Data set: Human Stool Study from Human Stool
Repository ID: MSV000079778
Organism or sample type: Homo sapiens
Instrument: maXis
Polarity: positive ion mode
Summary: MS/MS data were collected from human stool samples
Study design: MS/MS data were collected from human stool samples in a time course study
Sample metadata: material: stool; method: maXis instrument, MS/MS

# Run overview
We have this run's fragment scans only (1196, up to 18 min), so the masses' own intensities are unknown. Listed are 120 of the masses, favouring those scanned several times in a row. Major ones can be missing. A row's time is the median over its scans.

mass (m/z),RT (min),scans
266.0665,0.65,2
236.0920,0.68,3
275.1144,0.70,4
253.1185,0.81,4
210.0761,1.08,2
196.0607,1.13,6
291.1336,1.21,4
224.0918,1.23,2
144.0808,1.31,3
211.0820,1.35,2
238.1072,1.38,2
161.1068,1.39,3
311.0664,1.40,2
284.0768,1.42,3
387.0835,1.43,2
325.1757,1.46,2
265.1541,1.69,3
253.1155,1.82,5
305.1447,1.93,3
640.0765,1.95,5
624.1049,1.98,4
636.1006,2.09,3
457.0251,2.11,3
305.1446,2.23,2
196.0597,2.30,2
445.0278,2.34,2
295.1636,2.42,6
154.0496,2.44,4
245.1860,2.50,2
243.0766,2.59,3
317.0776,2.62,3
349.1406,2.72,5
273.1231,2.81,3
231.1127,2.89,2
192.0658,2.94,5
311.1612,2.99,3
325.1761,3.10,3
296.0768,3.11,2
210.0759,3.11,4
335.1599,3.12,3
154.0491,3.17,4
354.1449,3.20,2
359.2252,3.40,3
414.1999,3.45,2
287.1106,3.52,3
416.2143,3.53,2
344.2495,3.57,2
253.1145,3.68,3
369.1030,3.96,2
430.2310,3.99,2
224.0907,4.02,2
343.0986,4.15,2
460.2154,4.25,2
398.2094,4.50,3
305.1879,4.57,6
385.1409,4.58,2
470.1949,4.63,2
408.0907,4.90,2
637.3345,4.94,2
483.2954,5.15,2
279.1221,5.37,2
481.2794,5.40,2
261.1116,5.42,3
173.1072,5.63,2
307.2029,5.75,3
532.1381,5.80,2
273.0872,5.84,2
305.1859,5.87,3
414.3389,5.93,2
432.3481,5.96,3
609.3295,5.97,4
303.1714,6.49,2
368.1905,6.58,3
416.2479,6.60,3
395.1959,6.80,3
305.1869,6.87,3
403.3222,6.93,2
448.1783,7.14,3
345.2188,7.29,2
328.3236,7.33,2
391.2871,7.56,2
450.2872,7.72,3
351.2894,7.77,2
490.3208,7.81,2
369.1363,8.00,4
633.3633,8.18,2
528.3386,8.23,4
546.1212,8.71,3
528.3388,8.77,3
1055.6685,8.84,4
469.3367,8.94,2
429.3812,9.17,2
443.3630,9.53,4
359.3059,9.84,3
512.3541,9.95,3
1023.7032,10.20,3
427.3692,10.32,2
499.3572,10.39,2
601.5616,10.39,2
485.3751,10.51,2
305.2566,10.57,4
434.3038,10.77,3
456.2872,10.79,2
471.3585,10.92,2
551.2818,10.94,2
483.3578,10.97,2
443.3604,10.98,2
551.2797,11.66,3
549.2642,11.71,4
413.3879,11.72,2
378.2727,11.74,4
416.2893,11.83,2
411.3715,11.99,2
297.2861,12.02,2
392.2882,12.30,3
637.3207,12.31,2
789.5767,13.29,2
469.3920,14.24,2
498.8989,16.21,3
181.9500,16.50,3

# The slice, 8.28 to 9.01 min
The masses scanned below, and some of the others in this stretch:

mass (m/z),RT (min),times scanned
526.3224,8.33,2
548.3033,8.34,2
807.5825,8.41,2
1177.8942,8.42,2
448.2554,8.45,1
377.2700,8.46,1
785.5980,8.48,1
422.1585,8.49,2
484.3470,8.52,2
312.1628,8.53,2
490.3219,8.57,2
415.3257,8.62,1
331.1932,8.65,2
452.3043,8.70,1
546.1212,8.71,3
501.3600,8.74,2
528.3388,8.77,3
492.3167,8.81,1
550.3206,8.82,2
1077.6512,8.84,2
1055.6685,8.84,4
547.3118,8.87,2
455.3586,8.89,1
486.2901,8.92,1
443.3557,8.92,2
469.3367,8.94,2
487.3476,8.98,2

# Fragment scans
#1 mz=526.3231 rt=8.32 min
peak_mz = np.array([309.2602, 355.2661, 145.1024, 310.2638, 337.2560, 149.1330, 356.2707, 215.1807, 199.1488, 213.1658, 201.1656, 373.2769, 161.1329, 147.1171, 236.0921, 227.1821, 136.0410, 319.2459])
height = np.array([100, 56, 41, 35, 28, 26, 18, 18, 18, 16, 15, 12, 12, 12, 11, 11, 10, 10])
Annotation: Formula: undetermined. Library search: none.

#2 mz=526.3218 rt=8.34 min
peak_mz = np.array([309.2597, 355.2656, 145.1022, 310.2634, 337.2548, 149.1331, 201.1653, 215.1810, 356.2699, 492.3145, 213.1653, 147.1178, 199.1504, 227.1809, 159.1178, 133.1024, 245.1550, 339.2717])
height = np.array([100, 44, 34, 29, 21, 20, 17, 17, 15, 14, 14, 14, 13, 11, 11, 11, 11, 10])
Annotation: Formula only (level 4): C28H47NO6S, [M+H]+.
Fragment ions: 159.1178: C12H15+; 149.1331: C11H17+; 147.1178: C11H15+; 145.1022: C11H13+; 133.1024: C10H13+

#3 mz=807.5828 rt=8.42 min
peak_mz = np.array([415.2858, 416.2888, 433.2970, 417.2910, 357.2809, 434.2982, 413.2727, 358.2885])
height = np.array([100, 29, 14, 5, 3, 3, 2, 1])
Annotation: Best ion formula, uncertain: C48H80NaO8+. A better scan would help confirm this.

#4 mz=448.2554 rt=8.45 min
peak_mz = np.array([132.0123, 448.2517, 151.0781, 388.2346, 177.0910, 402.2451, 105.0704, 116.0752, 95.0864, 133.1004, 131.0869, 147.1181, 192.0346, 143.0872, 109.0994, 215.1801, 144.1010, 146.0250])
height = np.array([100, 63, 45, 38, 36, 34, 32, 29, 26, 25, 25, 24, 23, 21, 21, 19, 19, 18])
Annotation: Precursor loses C2H4O2 to 388.2346. Fragments with one fitting formula: 95.0864 C7H11+. Formula: undetermined. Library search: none.

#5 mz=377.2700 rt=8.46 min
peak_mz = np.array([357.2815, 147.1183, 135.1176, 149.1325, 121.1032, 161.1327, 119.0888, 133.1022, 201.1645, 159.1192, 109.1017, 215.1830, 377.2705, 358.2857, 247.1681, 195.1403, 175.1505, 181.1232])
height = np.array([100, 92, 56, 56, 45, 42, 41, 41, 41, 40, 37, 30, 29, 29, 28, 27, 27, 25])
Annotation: Best ion formula, uncertain: C23H37O4+.
Fragment ions: 377.2705: C23H37O4+ precursor; 247.1681: C16H23O2+; 201.1645: C15H21+; 195.1403: C12H19O2+; 181.1232: C11H17O2+; 161.1327: C12H17+; 149.1325: C11H17+; 147.1183: C11H15+; 135.1176: C10H15+; 133.1022: C10H13+; 121.1032: C9H13+; 109.1017: C8H13+

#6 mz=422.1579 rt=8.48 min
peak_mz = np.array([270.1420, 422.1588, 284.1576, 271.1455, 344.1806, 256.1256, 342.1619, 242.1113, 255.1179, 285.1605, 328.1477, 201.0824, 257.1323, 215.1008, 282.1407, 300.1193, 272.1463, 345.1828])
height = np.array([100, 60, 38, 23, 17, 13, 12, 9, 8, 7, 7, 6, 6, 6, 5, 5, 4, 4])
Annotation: Tentatively CC(C)c1nc(N(C)S(C)(=O)=O)nc(-c2ccc(F)cc2)c1C=CC1OCCO1 or a related isomer (C20H24FN3O4S, [M+H]+).
Fragment ions: 422.1588: C20H25FN3O4S+ precursor; 344.1806: C19H23FN3O2+ (CH2O2S lost); 201.0824: C12H10FN2+

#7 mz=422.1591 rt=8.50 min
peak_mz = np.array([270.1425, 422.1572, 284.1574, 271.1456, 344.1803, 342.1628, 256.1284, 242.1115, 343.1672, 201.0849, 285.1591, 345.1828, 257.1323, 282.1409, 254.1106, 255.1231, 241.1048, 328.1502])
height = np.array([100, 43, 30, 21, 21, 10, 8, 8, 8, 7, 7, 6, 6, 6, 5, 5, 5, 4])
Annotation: Tentatively CC(C)c1nc(N(C)S(C)(=O)=O)nc(-c2ccc(F)cc2)c1C=CC1OCCO1 or a related isomer (C20H24FN3O4S, [M+H]+). A better scan would help confirm this.
Fragment ions: 422.1572: C20H25FN3O4S+ precursor; 344.1803: C19H23FN3O2+ (CH2O2S lost)

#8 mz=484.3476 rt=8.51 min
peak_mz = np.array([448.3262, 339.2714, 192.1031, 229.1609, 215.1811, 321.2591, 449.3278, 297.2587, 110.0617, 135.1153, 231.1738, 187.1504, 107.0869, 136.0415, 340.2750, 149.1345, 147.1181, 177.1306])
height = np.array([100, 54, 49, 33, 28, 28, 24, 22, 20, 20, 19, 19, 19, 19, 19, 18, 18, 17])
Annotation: Best ion formula, uncertain: C30H46NO4+. A better scan would help confirm this.
Fragment ions: 448.3262: C30H42NO2+ (2 H2O lost); 339.2714: C24H35O+; 321.2591: C24H33+; 297.2587: C22H33+; 231.1738: C16H23O+; 229.1609: C16H21O+; 215.1811: C16H23+; 192.1031: C11H14NO2+; 187.1504: C14H19+; 149.1345: C11H17+; 147.1181: C11H15+; 135.1153: C10H15+; 110.0617: C6H8NO+; 107.0869: C8H11+

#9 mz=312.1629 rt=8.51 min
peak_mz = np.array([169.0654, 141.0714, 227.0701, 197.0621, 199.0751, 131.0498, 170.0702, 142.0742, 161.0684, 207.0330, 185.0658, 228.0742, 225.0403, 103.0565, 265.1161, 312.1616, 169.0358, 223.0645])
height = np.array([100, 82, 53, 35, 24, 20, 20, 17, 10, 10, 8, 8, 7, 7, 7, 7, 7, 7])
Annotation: Best ion formula, uncertain: C19H22NO3+. A better scan would help confirm this.
Fragment ions: 312.1616: C19H22NO3+ precursor; 227.0701: C14H11O3+ (C5H11N lost); 199.0751: C13H11O2+; 197.0621: C13H9O2+; 169.0654: C12H9O+; 141.0714: C11H9+; 131.0498: C9H7O+

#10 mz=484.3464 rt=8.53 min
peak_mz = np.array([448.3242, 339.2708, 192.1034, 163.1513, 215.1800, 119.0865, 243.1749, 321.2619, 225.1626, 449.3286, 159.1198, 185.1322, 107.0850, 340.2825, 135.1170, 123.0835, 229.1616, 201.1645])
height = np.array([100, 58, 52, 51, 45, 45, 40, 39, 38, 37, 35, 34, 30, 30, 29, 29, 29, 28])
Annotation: C30H46NO4+; most likely C30H45NO4 as [M+H]+. No structure assigned. A better scan would help confirm this.
Fragment ions: 448.3242: C30H42NO2+ (2 H2O lost); 340.2825: C20H38NO3+; 339.2708: C24H35O+; 321.2619: C24H33+; 243.1749: C17H23O+; 229.1616: C16H21O+; 225.1626: C17H21+; 215.1800: C16H23+; 201.1645: C15H21+; 192.1034: C11H14NO2+; 185.1322: C14H17+; 135.1170: C10H15+; 119.0865: C9H11+; 107.0850: C8H11+

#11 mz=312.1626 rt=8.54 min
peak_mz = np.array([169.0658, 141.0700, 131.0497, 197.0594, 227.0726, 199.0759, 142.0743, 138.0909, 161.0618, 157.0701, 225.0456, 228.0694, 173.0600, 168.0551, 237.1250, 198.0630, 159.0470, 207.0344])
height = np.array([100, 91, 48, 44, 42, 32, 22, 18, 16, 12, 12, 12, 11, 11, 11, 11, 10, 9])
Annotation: [M+H]+ of C19H21NO3; best candidate, uncertain: Piperettine, O=C(C=CC=CC=Cc1ccc2c(c1)OCO2)N1CCCCC1. Likely class: Benzodioxoles.
Fragment ions: 237.1250: C17H17O+ (C2H5NO2 lost); 199.0759: C13H11O2+; 197.0594: C13H9O2+; 173.0600: C11H9O2+; 169.0658: C12H9O+; 161.0618: C10H9O2+; 141.0700: C11H9+; 138.0909: C8H12NO+; 131.0497: C9H7O+
Structure candidates for C19H21NO3 [M+H]+, most likely first: Piperettine, O=C(C=CC=CC=Cc1ccc2c(c1)OCO2)N1CCCCC1 (67%); none of these (33%)

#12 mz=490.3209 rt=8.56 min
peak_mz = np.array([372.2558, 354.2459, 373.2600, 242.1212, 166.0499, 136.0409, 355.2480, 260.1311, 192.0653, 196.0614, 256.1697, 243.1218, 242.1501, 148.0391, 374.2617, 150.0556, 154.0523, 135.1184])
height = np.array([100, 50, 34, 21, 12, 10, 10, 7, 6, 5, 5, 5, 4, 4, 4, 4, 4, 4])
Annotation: C28H44NO6+; most likely C28H43NO6 as [M+H]+. No structure assigned.
Fragment ions: 372.2558: C23H34NO3+; 354.2459: C23H32NO2+; 260.1311: C15H18NO3+; 256.1697: C17H22NO+; 196.0614: C9H10NO4+; 192.0653: C10H10NO3+; 166.0499: C8H8NO3+; 150.0556: C8H8NO2+; 148.0391: C8H6NO2+; 136.0409: C7H6NO2+

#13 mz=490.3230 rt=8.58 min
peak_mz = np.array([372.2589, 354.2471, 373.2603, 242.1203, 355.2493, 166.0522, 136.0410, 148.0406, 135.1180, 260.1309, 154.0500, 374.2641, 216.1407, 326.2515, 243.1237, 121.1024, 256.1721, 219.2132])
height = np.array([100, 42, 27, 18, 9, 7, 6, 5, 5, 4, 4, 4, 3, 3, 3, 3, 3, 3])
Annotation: C28H44NO6+; most likely C28H43NO6 as [M+H]+. No structure assigned. Much of the strong signal is not assigned to this ion.

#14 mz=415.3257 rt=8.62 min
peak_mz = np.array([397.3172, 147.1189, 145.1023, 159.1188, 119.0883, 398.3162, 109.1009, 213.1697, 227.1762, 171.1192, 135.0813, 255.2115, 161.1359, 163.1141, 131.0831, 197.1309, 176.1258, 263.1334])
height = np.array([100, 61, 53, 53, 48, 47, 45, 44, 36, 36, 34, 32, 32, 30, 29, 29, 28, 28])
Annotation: The ion is C27H43O3+. A better scan would help confirm this.

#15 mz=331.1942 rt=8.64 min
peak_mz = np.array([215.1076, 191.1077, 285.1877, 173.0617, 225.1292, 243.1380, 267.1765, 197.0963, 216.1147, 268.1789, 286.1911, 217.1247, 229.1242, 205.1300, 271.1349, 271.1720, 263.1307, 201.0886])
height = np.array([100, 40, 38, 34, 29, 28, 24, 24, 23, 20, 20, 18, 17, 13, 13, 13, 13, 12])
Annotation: [M+H]+ of C20H26O4; best candidate, uncertain: Carnosol, CC(C)c1cc2c(c(O)c1O)C13CCCC(C)(C)C1CC2OC3=O. Likely class: Prenol lipids.
Fragment ions: 285.1877: C19H25O2+ (CH2O2 lost); 271.1720: C18H23O2+ (C2H4O2 lost); 271.1349: C17H19O3+ (C3H8O lost); 267.1765: C19H23O+ (CH2O2 + H2O lost); 263.1307: C15H19O4+ (C5H8 lost); 243.1380: C16H19O2+ (C4H8O2 lost); 229.1242: C15H17O2+; 225.1292: C16H17O+; 217.1247: C14H17O2+; 215.1076: C14H15O2+; 197.0963: C14H13O+; 191.1077: C12H15O2+; 173.0617: C11H9O2+
Structure candidates for C20H26O4 [M+H]+, most likely first: Carnosol, CC(C)c1cc2c(c(O)c1O)C13CCCC(C)(C)C1CC2OC3=O (62%); CC(C)c1cc2c(c(O)c1O)C1C3CCC(C)(C)C1CC2OC3=O (5%); CC(C)c1cc(O)c2c(c1O)C1CC3C(C)(C)CCCC23C(=O)O1 (4%); CC(C)C1=CC(=O)C2=C(CCC3C(C)(C)CCCC23C(=O)O)C1=O (3%); none of these (26%)

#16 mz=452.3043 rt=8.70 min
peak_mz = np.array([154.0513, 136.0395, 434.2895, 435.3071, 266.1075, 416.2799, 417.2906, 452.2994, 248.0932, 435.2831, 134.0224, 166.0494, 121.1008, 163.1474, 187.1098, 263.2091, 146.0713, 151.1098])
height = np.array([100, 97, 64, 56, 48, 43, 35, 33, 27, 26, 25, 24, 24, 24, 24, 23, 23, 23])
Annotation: Tentative formulas, best first: C22H46NO6S+, score 0.26. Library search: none.

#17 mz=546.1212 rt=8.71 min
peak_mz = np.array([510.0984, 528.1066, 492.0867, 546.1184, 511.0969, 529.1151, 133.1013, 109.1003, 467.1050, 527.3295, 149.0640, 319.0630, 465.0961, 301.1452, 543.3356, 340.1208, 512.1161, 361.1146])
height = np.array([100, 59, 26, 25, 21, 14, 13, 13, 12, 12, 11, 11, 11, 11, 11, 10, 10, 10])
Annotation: Precursor loses 2 H2O to 510.0984, 3 H2O to 492.0867. Formula: undetermined. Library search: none.

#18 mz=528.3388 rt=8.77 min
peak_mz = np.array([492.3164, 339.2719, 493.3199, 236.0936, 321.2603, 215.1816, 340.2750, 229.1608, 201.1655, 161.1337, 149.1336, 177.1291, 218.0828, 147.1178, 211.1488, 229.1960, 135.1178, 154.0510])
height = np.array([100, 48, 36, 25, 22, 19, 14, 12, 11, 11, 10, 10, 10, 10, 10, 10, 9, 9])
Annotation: The ion is C31H46NO6+. Likely class: Steroids and steroid derivatives.
Fragment ions: 492.3164: C31H42NO4+ (2 H2O lost); 339.2719: C24H35O+; 236.0936: C12H14NO4+; 229.1960: C17H25+; 229.1608: C16H21O+; 218.0828: C12H12NO3+; 215.1816: C16H23+; 211.1488: C16H19+; 201.1655: C15H21+; 177.1291: C12H17O+; 161.1337: C12H17+; 154.0510: C7H8NO3+; 149.1336: C11H17+; 147.1178: C11H15+; 135.1178: C10H15+

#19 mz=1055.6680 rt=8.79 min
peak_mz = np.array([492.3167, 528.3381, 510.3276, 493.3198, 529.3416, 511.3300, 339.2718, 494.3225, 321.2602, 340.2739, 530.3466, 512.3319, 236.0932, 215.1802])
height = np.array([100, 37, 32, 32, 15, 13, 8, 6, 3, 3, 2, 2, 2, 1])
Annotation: The ion is C62H91N2O12+.
Fragment ions: 339.2718: C24H35O+

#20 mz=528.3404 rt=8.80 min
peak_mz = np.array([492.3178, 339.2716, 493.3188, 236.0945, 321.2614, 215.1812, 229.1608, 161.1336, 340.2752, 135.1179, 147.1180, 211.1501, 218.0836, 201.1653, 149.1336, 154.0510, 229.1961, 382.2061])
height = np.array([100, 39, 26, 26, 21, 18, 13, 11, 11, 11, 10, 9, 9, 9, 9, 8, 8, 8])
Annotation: Best ion formula, uncertain: C28H50NO6S+. This ion alone may not settle the call.
Fragment ions: 492.3178: C28H46NO4S+ (2 H2O lost); 382.2061: C20H32NO4S+; 339.2716: C21H39OS+; 161.1336: C12H17+; 154.0510: C7H8NO3+; 149.1336: C11H17+; 147.1180: C11H15+; 135.1179: C10H15+

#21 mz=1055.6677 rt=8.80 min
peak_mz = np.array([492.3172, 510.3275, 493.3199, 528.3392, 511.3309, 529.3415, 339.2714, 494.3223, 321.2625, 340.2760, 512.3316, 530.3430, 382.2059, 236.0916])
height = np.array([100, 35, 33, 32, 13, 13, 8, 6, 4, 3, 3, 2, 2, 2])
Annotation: The ion is C62H91N2O12+.
Fragment ions: 339.2714: C24H35O+

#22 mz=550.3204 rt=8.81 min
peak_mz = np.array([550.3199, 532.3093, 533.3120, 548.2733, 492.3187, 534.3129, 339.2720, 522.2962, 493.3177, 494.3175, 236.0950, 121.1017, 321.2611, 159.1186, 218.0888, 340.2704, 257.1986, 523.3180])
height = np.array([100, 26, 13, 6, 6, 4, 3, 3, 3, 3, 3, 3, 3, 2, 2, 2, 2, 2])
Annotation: C31H45NNaO6+; most likely C31H45NO6 as [M+Na]+. No structure assigned. Likely class: Steroids and steroid derivatives. A better scan would help confirm this.
Fragment ions: 550.3199: C31H45NNaO6+ precursor; 532.3093: C31H43NNaO5+ (H2O lost); 339.2720: C24H35O+; 159.1186: C12H15+; 121.1017: C9H13+
Structure candidates for C31H45NO6 [M+Na]+, most likely first: CC(CCC(=O)Nc1ccc(O)c(C(=O)O)c1)C1CCC2C3CCC4CC(O)CCC4(C)C3CC(O)C12C (in silico) (12%); CC(CCC(=O)Nc1ccc(O)c(C(=O)O)c1)C1CCC2C3C(O)CC4CC(O)CCC4(C)C3CCC12C (4%); none of these (84%)

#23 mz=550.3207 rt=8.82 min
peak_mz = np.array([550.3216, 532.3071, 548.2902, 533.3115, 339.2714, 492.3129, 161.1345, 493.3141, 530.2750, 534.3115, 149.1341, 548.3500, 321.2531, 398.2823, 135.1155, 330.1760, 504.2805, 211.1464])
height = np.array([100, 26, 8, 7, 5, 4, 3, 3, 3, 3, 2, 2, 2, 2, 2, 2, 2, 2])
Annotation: Precursor loses H2O to 532.3071. Fragments with one fitting formula: 149.1341 C11H17+. Tentative formulas, best first: C33H44NO6+, score 0.32. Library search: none.

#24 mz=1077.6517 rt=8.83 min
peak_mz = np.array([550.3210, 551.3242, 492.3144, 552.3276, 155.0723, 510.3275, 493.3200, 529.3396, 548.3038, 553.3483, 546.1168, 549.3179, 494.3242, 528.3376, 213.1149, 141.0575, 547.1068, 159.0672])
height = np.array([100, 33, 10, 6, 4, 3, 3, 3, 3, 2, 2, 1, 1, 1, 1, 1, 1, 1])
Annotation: Elutes with scan 22, and together they fit one molecule, C31H45NO6, as [M+Na]+ there and [2M+Na]+ here. That would make the ion C62H90N2NaO12+.

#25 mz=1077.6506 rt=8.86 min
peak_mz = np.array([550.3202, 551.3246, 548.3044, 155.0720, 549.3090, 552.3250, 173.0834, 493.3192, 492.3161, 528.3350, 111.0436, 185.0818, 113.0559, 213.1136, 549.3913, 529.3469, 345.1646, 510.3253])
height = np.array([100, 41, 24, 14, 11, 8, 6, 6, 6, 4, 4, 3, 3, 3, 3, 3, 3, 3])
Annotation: Appears at about the same time as scan 22, and together they fit one molecule, C31H45NO6, as [M+Na]+ there and [2M+Na]+ here. So this ion is probably C62H90N2NaO12+.

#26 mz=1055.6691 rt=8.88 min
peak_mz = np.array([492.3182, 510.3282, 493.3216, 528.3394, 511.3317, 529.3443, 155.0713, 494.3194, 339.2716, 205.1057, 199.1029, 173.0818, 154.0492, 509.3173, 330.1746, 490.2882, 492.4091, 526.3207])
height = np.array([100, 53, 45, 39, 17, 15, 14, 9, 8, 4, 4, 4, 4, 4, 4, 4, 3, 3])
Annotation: Appears at about the same time as scan 22, and the two masses fit one molecule, C31H45NO6, as [M+Na]+ there and [2M+H]+ here. The ion is then C62H91N2O12+.
Fragment ions: 510.3282: C24H48NO10+; 492.3182: C24H46NO9+; 339.2716: C24H35O+; 205.1057: C9H17O5+; 155.0713: C8H11O3+

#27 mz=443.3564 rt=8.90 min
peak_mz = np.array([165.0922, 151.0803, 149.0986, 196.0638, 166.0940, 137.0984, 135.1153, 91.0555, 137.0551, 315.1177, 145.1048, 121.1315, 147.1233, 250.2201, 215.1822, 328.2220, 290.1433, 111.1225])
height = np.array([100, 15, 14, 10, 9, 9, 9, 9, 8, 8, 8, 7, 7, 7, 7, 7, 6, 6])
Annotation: Best ion formula, uncertain: C29H47O3+. A better scan would help confirm this.
Fragment ions: 215.1822: C16H23+; 165.0922: C10H13O2+; 135.1153: C10H15+; 91.0555: C7H7+

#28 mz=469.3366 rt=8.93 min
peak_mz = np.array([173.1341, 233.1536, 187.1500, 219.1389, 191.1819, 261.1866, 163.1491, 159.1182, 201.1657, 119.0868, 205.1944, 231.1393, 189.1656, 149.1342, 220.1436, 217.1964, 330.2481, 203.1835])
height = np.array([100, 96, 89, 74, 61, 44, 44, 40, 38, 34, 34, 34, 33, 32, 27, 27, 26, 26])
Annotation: Best ion formula, uncertain: C30H45O4+. A better scan would help confirm this.
Fragment ions: 261.1866: C17H25O2+; 233.1536: C15H21O2+; 231.1393: C15H19O2+; 219.1389: C14H19O2+; 217.1964: C16H25+; 205.1944: C15H25+; 201.1657: C15H21+; 191.1819: C14H23+; 189.1656: C14H21+; 187.1500: C14H19+; 173.1341: C13H17+; 163.1491: C12H19+; 159.1182: C12H15+; 149.1342: C11H17+; 119.0868: C9H11+

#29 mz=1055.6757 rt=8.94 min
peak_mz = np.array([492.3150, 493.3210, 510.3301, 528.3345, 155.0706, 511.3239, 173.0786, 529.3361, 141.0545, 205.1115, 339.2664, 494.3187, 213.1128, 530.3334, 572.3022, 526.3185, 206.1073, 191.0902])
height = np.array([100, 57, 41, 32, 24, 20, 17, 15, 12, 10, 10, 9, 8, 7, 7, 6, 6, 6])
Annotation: Elutes with scan 22, and together they fit one molecule, C31H45NO6, as [M+Na]+ there and [2M+H]+ here. From this scan alone: Best ion formula, uncertain: C56H99N2O12S2+. A better scan would help confirm this.
Fragment ions: 213.1128: C11H17O4+; 155.0706: C8H11O3+; 141.0545: C7H9O3+

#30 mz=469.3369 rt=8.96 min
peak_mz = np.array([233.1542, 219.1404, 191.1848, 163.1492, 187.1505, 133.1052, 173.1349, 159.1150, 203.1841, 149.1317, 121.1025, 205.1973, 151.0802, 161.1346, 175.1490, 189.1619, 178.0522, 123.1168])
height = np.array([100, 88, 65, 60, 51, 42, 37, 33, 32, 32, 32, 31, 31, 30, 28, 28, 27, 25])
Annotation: Best ion formula, uncertain: C30H45O4+. A better scan would help confirm this.
Fragment ions: 233.1542: C15H21O2+; 219.1404: C14H19O2+; 205.1973: C15H25+; 189.1619: C14H21+; 187.1505: C14H19+; 175.1490: C13H19+; 163.1492: C12H19+; 161.1346: C12H17+; 149.1317: C11H17+; 123.1168: C9H15+; 121.1025: C9H13+

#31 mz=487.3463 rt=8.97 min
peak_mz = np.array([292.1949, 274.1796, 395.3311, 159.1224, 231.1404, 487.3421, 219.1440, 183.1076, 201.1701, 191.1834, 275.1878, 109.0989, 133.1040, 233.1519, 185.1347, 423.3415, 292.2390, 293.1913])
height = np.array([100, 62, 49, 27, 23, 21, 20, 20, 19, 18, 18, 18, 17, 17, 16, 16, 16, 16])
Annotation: Best ion formula, uncertain: C30H47O5+. A better scan would help confirm this. Much of the strong signal is not assigned to this ion.

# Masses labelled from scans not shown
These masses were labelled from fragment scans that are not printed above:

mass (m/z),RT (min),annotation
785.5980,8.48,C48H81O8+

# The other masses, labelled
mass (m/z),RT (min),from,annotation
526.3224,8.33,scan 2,probably C28H47NO6S [M+H]+
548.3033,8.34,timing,probably [M+Na]+ of the molecule that gives 526.3224 (C28H47NO6S)
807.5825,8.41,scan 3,tentatively C48H80NaO8+
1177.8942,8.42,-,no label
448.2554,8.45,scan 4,no label
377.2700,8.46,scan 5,tentatively C23H37O4+
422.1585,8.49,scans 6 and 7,"tentatively CC(C)c1nc(N(C)S(C)(=O)=O)nc(-c2ccc(F)cc2)c1C=CC1OCCO1 or an isomer, C20H24FN3O4S [M+H]+"
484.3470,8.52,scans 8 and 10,probably C30H45NO4 [M+H]+
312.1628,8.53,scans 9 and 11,"tentatively Piperettine, C19H21NO3 [M+H]+"
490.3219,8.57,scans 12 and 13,probably C28H43NO6 [M+H]+
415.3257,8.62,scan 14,probably C27H43O3+
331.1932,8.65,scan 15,"tentatively Carnosol, C20H26O4 [M+H]+"
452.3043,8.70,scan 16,no label
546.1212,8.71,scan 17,no label
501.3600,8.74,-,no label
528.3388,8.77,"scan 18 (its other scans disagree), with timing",probably [M+H]+ of the molecule that gives 550.3206 (C31H45NO6)
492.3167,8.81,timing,probably [M+H-2H2O]+ of the molecule that gives 550.3206 (C31H45NO6)
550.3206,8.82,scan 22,probably C31H45NO6 [M+Na]+
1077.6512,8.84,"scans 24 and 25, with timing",probably [2M+Na]+ of the molecule that gives 550.3206 (C31H45NO6)
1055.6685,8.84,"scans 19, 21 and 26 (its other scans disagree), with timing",probably [2M+H]+ of the molecule that gives 550.3206 (C31H45NO6)
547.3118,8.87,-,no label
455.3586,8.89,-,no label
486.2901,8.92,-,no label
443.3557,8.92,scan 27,tentatively C29H47O3+
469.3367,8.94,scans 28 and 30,tentatively C30H45O4+
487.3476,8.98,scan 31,tentatively C30H47O5+ (the spectrum may be mixed)

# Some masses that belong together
- At 8.33 min, 2 masses probably come from one molecule, C28H47NO6S: 526.3224 [M+H]+ and 548.3033 [M+Na]+.
- At 8.82 min, 5 masses probably come from one molecule, C31H45NO6: 550.3206 [M+Na]+, 528.3388 [M+H]+, 492.3167 [M+H-2H2O]+, 1055.6685 [2M+H]+ and 1077.6512 [2M+Na]+.